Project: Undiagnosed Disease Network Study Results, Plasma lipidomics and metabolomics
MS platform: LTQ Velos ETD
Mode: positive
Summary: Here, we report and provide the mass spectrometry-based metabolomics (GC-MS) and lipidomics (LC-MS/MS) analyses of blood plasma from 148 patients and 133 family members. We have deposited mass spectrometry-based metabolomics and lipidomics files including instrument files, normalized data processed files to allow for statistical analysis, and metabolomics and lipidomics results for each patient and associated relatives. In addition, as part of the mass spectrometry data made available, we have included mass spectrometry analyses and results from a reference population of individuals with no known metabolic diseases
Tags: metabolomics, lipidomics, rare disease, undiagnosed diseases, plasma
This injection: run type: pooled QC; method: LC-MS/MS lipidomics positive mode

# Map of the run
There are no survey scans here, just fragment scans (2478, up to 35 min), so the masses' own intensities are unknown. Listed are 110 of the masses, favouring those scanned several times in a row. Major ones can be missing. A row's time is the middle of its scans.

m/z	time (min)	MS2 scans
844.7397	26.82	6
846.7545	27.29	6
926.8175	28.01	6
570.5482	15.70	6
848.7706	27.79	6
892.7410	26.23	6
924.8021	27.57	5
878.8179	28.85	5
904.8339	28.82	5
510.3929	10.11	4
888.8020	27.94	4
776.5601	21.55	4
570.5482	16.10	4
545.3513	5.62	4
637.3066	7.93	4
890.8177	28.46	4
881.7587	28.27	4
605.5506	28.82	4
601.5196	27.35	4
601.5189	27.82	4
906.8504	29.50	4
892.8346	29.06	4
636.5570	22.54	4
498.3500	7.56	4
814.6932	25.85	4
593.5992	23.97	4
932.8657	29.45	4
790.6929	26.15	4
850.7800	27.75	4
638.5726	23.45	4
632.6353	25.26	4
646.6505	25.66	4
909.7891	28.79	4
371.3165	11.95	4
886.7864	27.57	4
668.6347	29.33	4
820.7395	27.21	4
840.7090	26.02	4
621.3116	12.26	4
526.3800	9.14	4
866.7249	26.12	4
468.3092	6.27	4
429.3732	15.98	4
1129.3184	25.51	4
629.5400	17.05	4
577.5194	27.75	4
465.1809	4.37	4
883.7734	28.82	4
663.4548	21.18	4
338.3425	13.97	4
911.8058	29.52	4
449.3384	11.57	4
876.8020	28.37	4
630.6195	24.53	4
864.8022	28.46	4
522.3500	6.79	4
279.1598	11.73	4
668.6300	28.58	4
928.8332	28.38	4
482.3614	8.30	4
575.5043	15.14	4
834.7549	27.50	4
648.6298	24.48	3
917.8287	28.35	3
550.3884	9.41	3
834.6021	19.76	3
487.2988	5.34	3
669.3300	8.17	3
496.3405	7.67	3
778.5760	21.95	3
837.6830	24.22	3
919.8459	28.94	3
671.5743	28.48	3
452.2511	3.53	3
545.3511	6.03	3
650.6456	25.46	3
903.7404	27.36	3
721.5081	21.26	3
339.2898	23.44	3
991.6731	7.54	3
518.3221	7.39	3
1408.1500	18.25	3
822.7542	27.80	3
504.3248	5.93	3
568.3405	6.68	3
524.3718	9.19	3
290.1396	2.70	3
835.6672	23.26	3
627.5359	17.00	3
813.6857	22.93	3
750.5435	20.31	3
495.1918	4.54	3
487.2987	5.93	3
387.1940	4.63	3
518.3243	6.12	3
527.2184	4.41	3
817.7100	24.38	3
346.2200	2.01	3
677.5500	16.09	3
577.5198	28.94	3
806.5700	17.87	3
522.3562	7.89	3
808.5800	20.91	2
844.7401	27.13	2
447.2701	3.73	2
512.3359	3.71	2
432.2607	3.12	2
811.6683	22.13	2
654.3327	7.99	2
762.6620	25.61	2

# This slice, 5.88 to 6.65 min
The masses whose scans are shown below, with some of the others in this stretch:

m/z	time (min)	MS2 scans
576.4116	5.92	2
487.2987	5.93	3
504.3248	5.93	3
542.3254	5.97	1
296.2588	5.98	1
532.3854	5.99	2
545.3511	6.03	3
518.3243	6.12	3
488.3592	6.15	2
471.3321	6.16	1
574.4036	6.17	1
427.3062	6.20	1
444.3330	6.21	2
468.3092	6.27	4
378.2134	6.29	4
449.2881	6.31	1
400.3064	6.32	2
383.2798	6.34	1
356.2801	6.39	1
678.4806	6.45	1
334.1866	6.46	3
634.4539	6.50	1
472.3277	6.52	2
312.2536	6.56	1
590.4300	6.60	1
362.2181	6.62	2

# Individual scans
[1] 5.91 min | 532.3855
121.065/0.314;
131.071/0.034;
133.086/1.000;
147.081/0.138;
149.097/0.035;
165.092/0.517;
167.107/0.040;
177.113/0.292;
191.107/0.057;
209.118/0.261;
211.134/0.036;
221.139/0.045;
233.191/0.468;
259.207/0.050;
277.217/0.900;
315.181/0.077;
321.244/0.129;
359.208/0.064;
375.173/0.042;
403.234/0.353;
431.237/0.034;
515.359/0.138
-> Likely CC(C)(C)CC(C)(C)c1ccc(OCCOCCOCCOCCOCCOCCOCCO)cc1 (C28H50O8, [M+NH4]+). Likely class: Benzene and substituted derivatives.
Ranked candidates for C28H50O8 [M+NH4]+:
  73% CC(C)(C)CC(C)(C)c1ccc(OCCOCCOCCOCCOCCOCCOCCO)cc1
  27% other
Peaks:
  515.359 C28H51O8+
  403.234 C20H35O8+
  359.208 C18H31O7+
  315.181 C16H27O6+
  277.217 C18H29O2+
  259.207 C18H27O+
  233.191 C16H25O+
  209.118 C12H17O3+
  191.107 C12H15O2+
  165.092 C10H13O2+
  147.081 C10H11O+
  121.065 C8H9O+

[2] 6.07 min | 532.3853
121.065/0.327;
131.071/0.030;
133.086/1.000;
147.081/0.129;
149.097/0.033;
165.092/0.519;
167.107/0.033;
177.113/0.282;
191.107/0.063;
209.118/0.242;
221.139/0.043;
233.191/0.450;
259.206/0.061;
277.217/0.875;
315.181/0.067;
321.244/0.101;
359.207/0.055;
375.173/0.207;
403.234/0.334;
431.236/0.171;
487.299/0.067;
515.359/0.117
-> Likely CC(C)(C)CC(C)(C)c1ccc(OCCOCCOCCOCCOCCOCCOCCO)cc1 (C28H50O8, [M+NH4]+). Likely class: Benzene and substituted derivatives.
Ranked candidates for C28H50O8 [M+NH4]+:
  73% CC(C)(C)CC(C)(C)c1ccc(OCCOCCOCCOCCOCCOCCOCCO)cc1
  27% other
Peaks:
  515.359 C28H51O8+
  403.234 C20H35O8+
  359.207 C18H31O7+
  315.181 C16H27O6+
  277.217 C18H29O2+
  259.206 C18H27O+
  233.191 C16H25O+
  209.118 C12H17O3+
  191.107 C12H15O2+
  165.092 C10H13O2+
  147.081 C10H11O+
  121.065 C8H9O+

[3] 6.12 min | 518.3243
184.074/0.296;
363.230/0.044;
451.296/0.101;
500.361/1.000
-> Ion formula C26H49NO7P+; adduct and structure open. This scan alone may not settle the call. Some main peaks are unassigned, so the spectrum may be mixed.

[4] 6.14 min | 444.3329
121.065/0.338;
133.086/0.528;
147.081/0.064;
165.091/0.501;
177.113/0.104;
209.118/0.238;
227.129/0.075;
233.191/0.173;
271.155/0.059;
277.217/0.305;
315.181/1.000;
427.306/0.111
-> Likely CC(C)(C)CC(C)(C)c1ccc(OCCOCCOCCOCCOCCO)cc1 (C24H42O6, [M+NH4]+). Likely class: Benzene and substituted derivatives.
Ranked candidates for C24H42O6 [M+NH4]+:
  71% CC(C)(C)CC(C)(C)c1ccc(OCCOCCOCCOCCOCCO)cc1
  4% CCCCCC(C)(C)c1ccc(OCCOCCOCCOCCOCCO)cc1
  25% other
Peaks:
  427.306 C24H43O6+
  315.181 C16H27O6+
  271.155 C14H23O5+
  233.191 C16H25O+
  227.129 C12H19O4+
  209.118 C12H17O3+
  165.091 C10H13O2+
  147.081 C10H11O+
  121.065 C8H9O+

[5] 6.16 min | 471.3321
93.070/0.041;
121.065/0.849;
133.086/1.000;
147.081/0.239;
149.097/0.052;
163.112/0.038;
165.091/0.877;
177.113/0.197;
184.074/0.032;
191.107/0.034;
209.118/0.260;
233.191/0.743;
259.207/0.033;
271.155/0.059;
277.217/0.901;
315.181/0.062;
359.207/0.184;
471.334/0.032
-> [M+H]+ of C26H46O7; best candidate, uncertain: CC(C)(C)CC(C)(C)c1ccc(OCCOCCOCCOCCOCCOCCO)cc1. Likely class: Benzene and substituted derivatives.
Ranked candidates for C26H46O7 [M+H]+:
  67% CC(C)(C)CC(C)(C)c1ccc(OCCOCCOCCOCCOCCOCCO)cc1
  33% other
Peaks:
  471.334 C26H47O7+ precursor
  359.207 C18H31O7+
  315.181 C16H27O6+
  277.217 C18H29O2+
  271.155 C14H23O5+
  233.191 C16H25O+
  209.118 C12H17O3+
  165.091 C10H13O2+
  149.097 C10H13O+
  147.081 C10H11O+
  121.065 C8H9O+
  93.070 C7H9+

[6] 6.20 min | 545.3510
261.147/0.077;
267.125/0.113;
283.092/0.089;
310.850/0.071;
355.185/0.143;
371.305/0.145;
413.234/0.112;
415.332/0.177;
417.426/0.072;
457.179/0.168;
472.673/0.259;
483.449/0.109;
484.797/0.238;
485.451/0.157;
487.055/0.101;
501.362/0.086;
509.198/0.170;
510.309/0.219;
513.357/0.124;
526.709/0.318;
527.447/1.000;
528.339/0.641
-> Best ion formula, uncertain: C31H50N2O4P+. This ion alone may not settle the call. Some main peaks are unassigned, so the spectrum may be mixed.

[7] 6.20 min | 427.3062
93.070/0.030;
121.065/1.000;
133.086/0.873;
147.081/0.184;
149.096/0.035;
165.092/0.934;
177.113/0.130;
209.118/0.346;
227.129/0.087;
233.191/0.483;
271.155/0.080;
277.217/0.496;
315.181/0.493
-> Appears at about the same time as scan 4, and together they fit one molecule, C24H42O6, as [M+NH4]+ there and [M+H]+ here. [M+H]+ of C24H42O6; best candidate, uncertain: CC(C)(C)CC(C)(C)c1ccc(OCCOCCOCCOCCOCCO)cc1. Likely class: Benzene and substituted derivatives.
Ranked candidates for C24H42O6 [M+H]+:
  69% CC(C)(C)CC(C)(C)c1ccc(OCCOCCOCCOCCOCCO)cc1
  4% CCCCCC(C)(C)c1ccc(OCCOCCOCCOCCOCCO)cc1
  27% other
Peaks:
  315.181 C16H27O6+
  277.217 C18H29O2+
  271.155 C14H23O5+
  233.191 C16H25O+
  227.129 C12H19O4+
  209.118 C12H17O3+
  165.092 C10H13O2+
  147.081 C10H11O+
  121.065 C8H9O+

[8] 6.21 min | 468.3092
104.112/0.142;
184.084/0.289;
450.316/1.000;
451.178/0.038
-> Ion formula C22H47NO7P+; adduct and structure open. This scan alone may not settle the call. Some main peaks are unassigned, so the spectrum may be mixed.

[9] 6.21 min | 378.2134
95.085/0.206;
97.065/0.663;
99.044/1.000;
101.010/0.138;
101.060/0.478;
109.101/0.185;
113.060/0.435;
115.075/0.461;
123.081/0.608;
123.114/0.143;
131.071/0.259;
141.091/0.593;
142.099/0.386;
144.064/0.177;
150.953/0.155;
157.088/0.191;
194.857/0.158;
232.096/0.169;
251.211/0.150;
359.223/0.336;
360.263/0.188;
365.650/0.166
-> Small ions: 141.091 C8H13O2+, 131.071 C6H11O3+, 109.101 C8H13+, 101.060 C5H9O2+, 95.085 C7H11+. Ranked ion formulas (unconfirmed): C17H32NO8+, score 0.47.

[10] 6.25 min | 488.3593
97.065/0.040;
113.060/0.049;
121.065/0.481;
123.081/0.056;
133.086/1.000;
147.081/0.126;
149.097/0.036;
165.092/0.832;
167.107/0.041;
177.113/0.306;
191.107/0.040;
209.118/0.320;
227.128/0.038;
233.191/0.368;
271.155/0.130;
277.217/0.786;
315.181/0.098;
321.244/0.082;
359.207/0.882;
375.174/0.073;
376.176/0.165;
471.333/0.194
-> Elutes with scan 5, and the two masses fit one molecule, C26H46O7, as [M+H]+ there and [M+NH4]+ here. Likely CC(C)(C)CC(C)(C)c1ccc(OCCOCCOCCOCCOCCOCCO)cc1 (C26H46O7, [M+NH4]+). Likely class: Benzene and substituted derivatives.
Ranked candidates for C26H46O7 [M+NH4]+:
  72% CC(C)(C)CC(C)(C)c1ccc(OCCOCCOCCOCCOCCOCCO)cc1
  28% other
Peaks:
  471.333 C26H47O7+
  359.207 C18H31O7+
  315.181 C16H27O6+
  271.155 C14H23O5+
  233.191 C16H25O+
  209.118 C12H17O3+
  167.107 C10H15O2+
  165.092 C10H13O2+
  147.081 C10H11O+
  123.081 C8H11O+
  121.065 C8H9O+
  113.060 C6H9O2+

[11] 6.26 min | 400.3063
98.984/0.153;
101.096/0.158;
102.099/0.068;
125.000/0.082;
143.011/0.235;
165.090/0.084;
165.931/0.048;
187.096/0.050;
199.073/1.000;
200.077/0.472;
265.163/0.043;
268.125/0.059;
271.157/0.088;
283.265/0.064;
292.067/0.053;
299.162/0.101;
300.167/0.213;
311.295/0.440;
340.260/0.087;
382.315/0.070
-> Best ion formula, uncertain: C22H42NO5+. This scan alone may not settle the call.

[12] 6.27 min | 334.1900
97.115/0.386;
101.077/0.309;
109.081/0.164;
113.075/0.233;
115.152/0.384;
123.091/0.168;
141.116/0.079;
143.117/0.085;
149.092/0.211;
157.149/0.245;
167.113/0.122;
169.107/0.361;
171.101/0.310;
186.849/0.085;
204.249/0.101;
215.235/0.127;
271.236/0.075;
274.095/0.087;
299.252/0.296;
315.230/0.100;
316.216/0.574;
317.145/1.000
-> Small ions: 149.092 C5H13N2O3+, 123.091 C7H11N2+.

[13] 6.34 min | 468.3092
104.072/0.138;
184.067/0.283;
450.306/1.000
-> Ion formula C22H47NO7P+; adduct and structure open. This scan alone may not settle the call.

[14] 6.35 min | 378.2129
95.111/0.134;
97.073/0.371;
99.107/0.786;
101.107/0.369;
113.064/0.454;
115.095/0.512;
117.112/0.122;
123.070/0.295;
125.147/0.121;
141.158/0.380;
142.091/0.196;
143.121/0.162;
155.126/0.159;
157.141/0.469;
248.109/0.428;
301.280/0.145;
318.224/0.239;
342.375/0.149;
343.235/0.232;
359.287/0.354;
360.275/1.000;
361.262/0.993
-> Small ions: 101.107 C5H13N2+.

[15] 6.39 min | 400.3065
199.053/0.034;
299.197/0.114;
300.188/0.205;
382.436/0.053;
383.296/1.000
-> Ion formula C22H42NO5+; adduct and structure open. This scan alone may not settle the call. Some main peaks are unassigned, so the spectrum may be mixed.

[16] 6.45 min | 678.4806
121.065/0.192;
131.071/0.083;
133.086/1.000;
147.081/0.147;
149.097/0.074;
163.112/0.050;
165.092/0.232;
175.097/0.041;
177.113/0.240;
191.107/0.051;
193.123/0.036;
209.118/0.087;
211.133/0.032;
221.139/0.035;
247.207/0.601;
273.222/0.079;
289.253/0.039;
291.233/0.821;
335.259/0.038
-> Tentatively CCCCCCCCCc1ccc(OCCOCCOCCOCCOCCOCCOCCOCCOCCOCCO)cc1 or a related isomer (C35H64O11, [M+NH4]+). Likely class: Phenol ethers.
Ranked candidates for C35H64O11 [M+NH4]+:
  34% CCCCCCCCCc1ccc(OCCOCCOCCOCCOCCOCCOCCOCCOCCOCCO)cc1
  6% CC(C)CC(C)CC(C)c1ccc(OCCOCCOCCOCCOCCOCCOCCOCCOCCOCCO)cc1
  6% CCC(C)CCC(CC)c1ccc(OCCOCCOCCOCCOCCOCCOCCOCCOCCOCCO)cc1
  4% CCCCCCC(C)(C)c1ccc(OCCOCCOCCOCCOCCOCCOCCOCCOCCOCCO)cc1
  3% CC(C)CCCCCCc1ccc(OCCOCCOCCOCCOCCOCCOCCOCCOCCOCCO)cc1
  47% other
Peaks:
  291.233 C19H31O2+
  273.222 C19H29O+
  247.207 C17H27O+
  209.118 C12H17O3+
  191.107 C12H15O2+
  177.113 C8H17O4+
  175.097 C8H15O4+
  165.092 C10H13O2+
  163.112 C11H15O+
  149.097 C10H13O+
  147.081 C10H11O+
  133.086 C6H13O3+
  131.071 C6H11O3+
  121.065 C8H9O+

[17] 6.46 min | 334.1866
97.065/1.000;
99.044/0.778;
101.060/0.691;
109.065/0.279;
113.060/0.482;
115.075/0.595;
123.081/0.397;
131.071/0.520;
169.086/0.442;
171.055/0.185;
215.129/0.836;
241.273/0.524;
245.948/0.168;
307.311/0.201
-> Likely formula C15H24O7 ([M+NH4]+, ion C15H28NO7+). This scan alone may not settle the call.
Peaks:
  215.129 C11H19O4+
  169.086 C9H13O3+
  131.071 C6H11O3+
  123.081 C8H11O+
  115.075 C6H11O2+
  113.060 C6H9O2+
  109.065 C7H9O+
  101.060 C5H9O2+
  99.044 C5H7O2+
  97.065 C6H9O+

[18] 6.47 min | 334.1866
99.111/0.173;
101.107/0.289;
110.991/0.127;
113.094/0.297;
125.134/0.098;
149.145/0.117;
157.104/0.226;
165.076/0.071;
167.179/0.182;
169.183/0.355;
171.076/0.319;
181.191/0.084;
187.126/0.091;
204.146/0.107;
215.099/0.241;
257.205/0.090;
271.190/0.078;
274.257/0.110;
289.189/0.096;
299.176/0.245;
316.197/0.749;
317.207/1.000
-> Ion formula C15H28NO7+; adduct and structure open. This scan alone may not settle the call. Some main peaks are unassigned, so the spectrum may be mixed.

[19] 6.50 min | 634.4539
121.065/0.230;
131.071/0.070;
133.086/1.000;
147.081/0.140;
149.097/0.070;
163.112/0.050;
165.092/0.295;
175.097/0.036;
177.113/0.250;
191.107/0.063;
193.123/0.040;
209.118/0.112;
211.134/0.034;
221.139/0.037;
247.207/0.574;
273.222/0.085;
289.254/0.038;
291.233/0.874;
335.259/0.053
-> [M+NH4]+ of C33H60O10; best candidate, uncertain: Nonoxynol-9, CCCCCCCCCc1ccc(OCCOCCOCCOCCOCCOCCOCCOCCOCCO)cc1. Likely class: Phenol ethers.
Ranked candidates for C33H60O10 [M+NH4]+:
  52% Nonoxynol-9, CCCCCCCCCc1ccc(OCCOCCOCCOCCOCCOCCOCCOCCOCCO)cc1
  7% CCC(C)CCC(CC)c1ccc(OCCOCCOCCOCCOCCOCCOCCOCCOCCO)cc1
  6% CCC(C)CC(C)(CC)c1ccc(OCCOCCOCCOCCOCCOCCOCCOCCOCCO)cc1
  5% CCCCCCC(C)(C)c1ccc(OCCOCCOCCOCCOCCOCCOCCOCCOCCO)cc1
  30% other
Peaks:
  335.259 C21H35O3+
  291.233 C19H31O2+
  273.222 C19H29O+
  247.207 C17H27O+
  209.118 C12H17O3+
  193.123 C12H17O2+
  191.107 C12H15O2+
  177.113 C8H17O4+
  165.092 C10H13O2+
  163.112 C11H15O+
  149.097 C10H13O+
  147.081 C10H11O+
  133.086 C6H13O3+
  131.071 C6H11O3+
  121.065 C8H9O+

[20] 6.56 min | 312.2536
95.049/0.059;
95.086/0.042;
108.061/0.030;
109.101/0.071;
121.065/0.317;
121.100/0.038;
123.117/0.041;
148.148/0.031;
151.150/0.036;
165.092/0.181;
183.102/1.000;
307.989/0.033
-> Likely NP-40, CC(C)(C)CC(C)(C)c1ccc(OCCOCCO)cc1 (C18H30O3, [M+NH4]+).
Ranked candidates for C18H30O3 [M+NH4]+:
  74% NP-40, CC(C)(C)CC(C)(C)c1ccc(OCCOCCO)cc1
  26% other
Peaks:
  183.102 C10H15O3+
  165.092 C10H13O2+
  123.117 C9H15+
  121.065 C8H9O+
  109.101 C8H13+
  95.086 C7H11+
  95.049 C6H7O+

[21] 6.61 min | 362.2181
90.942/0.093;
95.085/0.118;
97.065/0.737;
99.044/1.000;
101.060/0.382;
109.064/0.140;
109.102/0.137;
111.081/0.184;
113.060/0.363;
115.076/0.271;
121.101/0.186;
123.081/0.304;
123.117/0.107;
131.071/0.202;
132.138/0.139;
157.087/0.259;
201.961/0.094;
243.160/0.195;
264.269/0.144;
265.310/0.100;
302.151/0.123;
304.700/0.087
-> Likely formula C17H28O7 ([M+NH4]+, ion C17H32NO7+).
Peaks:
  243.160 C13H23O4+
  157.087 C8H13O3+
  131.071 C6H11O3+
  123.117 C9H15+
  123.081 C8H11O+
  121.101 C9H13+
  115.076 C6H11O2+
  113.060 C6H9O2+
  111.081 C7H11O+
  109.102 C8H13+
  109.064 C7H9O+
  101.060 C5H9O2+
  99.044 C5H7O2+
  97.065 C6H9O+
  95.085 C7H11+

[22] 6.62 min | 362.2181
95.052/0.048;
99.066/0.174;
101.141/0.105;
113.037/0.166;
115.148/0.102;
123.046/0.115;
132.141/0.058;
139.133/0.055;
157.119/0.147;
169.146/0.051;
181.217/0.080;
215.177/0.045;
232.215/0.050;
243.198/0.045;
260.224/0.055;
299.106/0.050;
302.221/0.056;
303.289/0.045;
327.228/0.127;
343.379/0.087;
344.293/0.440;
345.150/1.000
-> Ion formula C17H32NO7+; adduct and structure open. This scan alone may not settle the call.

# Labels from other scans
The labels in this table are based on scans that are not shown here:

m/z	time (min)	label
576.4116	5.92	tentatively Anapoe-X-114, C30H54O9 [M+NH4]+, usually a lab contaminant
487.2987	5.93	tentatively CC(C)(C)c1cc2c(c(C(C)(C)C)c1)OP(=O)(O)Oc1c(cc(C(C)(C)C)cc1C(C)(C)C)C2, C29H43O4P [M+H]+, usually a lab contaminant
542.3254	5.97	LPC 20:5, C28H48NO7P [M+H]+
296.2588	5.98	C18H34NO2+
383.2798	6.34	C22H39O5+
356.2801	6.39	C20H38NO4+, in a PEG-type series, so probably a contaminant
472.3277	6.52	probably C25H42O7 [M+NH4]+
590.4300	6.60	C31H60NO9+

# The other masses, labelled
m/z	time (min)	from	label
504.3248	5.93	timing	probably [M+NH4]+ of the molecule that gives 487.2987 (C29H43O4P), usually a lab contaminant
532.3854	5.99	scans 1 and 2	likely CC(C)(C)CC(C)(C)c1ccc(OCCOCCOCCOCCOCCOCCOCCO)cc1, C28H50O8 [M+NH4]+, usually a lab contaminant
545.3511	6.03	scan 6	tentatively C31H50N2O4P+ (the spectrum may be mixed)
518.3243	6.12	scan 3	probably C26H49NO7P+ (the spectrum may be mixed)
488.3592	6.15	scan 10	likely CC(C)(C)CC(C)(C)c1ccc(OCCOCCOCCOCCOCCOCCO)cc1, C26H46O7 [M+NH4]+, usually a lab contaminant
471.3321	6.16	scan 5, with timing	probably [M+H]+ of the molecule that gives 488.3592 (C26H46O7), usually a lab contaminant
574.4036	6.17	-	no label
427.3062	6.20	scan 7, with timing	probably [M+H]+ of the molecule that gives 444.3330 (likely CC(C)(C)CC(C)(C)c1ccc(OCCOCCOCCOCCOCCO)cc1), usually a lab contaminant
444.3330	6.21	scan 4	likely CC(C)(C)CC(C)(C)c1ccc(OCCOCCOCCOCCOCCO)cc1, C24H42O6 [M+NH4]+, usually a lab contaminant
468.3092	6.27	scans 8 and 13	probably C22H47NO7P+ (the spectrum may be mixed)
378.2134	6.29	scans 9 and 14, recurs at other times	no label (perhaps background, or a peak's tail)
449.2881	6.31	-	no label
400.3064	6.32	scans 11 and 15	tentatively C22H42NO5+, in a PEG-type series, so probably a contaminant
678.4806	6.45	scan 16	tentatively CCCCCCCCCc1ccc(OCCOCCOCCOCCOCCOCCOCCOCCOCCOCCO)cc1 or an isomer, C35H64O11 [M+NH4]+, usually a lab contaminant
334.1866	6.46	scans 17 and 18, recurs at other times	probably C15H24O7 [M+NH4]+ (perhaps background, or a peak's tail)
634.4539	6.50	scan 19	tentatively Nonoxynol-9, C33H60O10 [M+NH4]+, usually a lab contaminant
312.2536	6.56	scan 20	likely NP-40, C18H30O3 [M+NH4]+, usually a lab contaminant
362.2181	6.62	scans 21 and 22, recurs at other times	probably C17H28O7 [M+NH4]+ (perhaps background, or a peak's tail)

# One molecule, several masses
- At 5.93 min, 2 masses probably come from one molecule, tentatively CC(C)(C)c1cc2c(c(C(C)(C)C)c1)OP(=O)(O)Oc1c(cc(C(C)(C)C)cc1C(C)(C)C)C2 (C29H43O4P), usually a lab contaminant: 487.2987 [M+H]+ and 504.3248 [M+NH4]+.
- At 6.15 min, 2 masses probably come from one molecule, likely CC(C)(C)CC(C)(C)c1ccc(OCCOCCOCCOCCOCCOCCO)cc1 (C26H46O7), usually a lab contaminant: 488.3592 [M+NH4]+ and 471.3321 [M+H]+.
- At 6.21 min, 2 masses probably come from one molecule, likely CC(C)(C)CC(C)(C)c1ccc(OCCOCCOCCOCCOCCO)cc1 (C24H42O6), usually a lab contaminant: 444.3330 [M+NH4]+ and 427.3062 [M+H]+.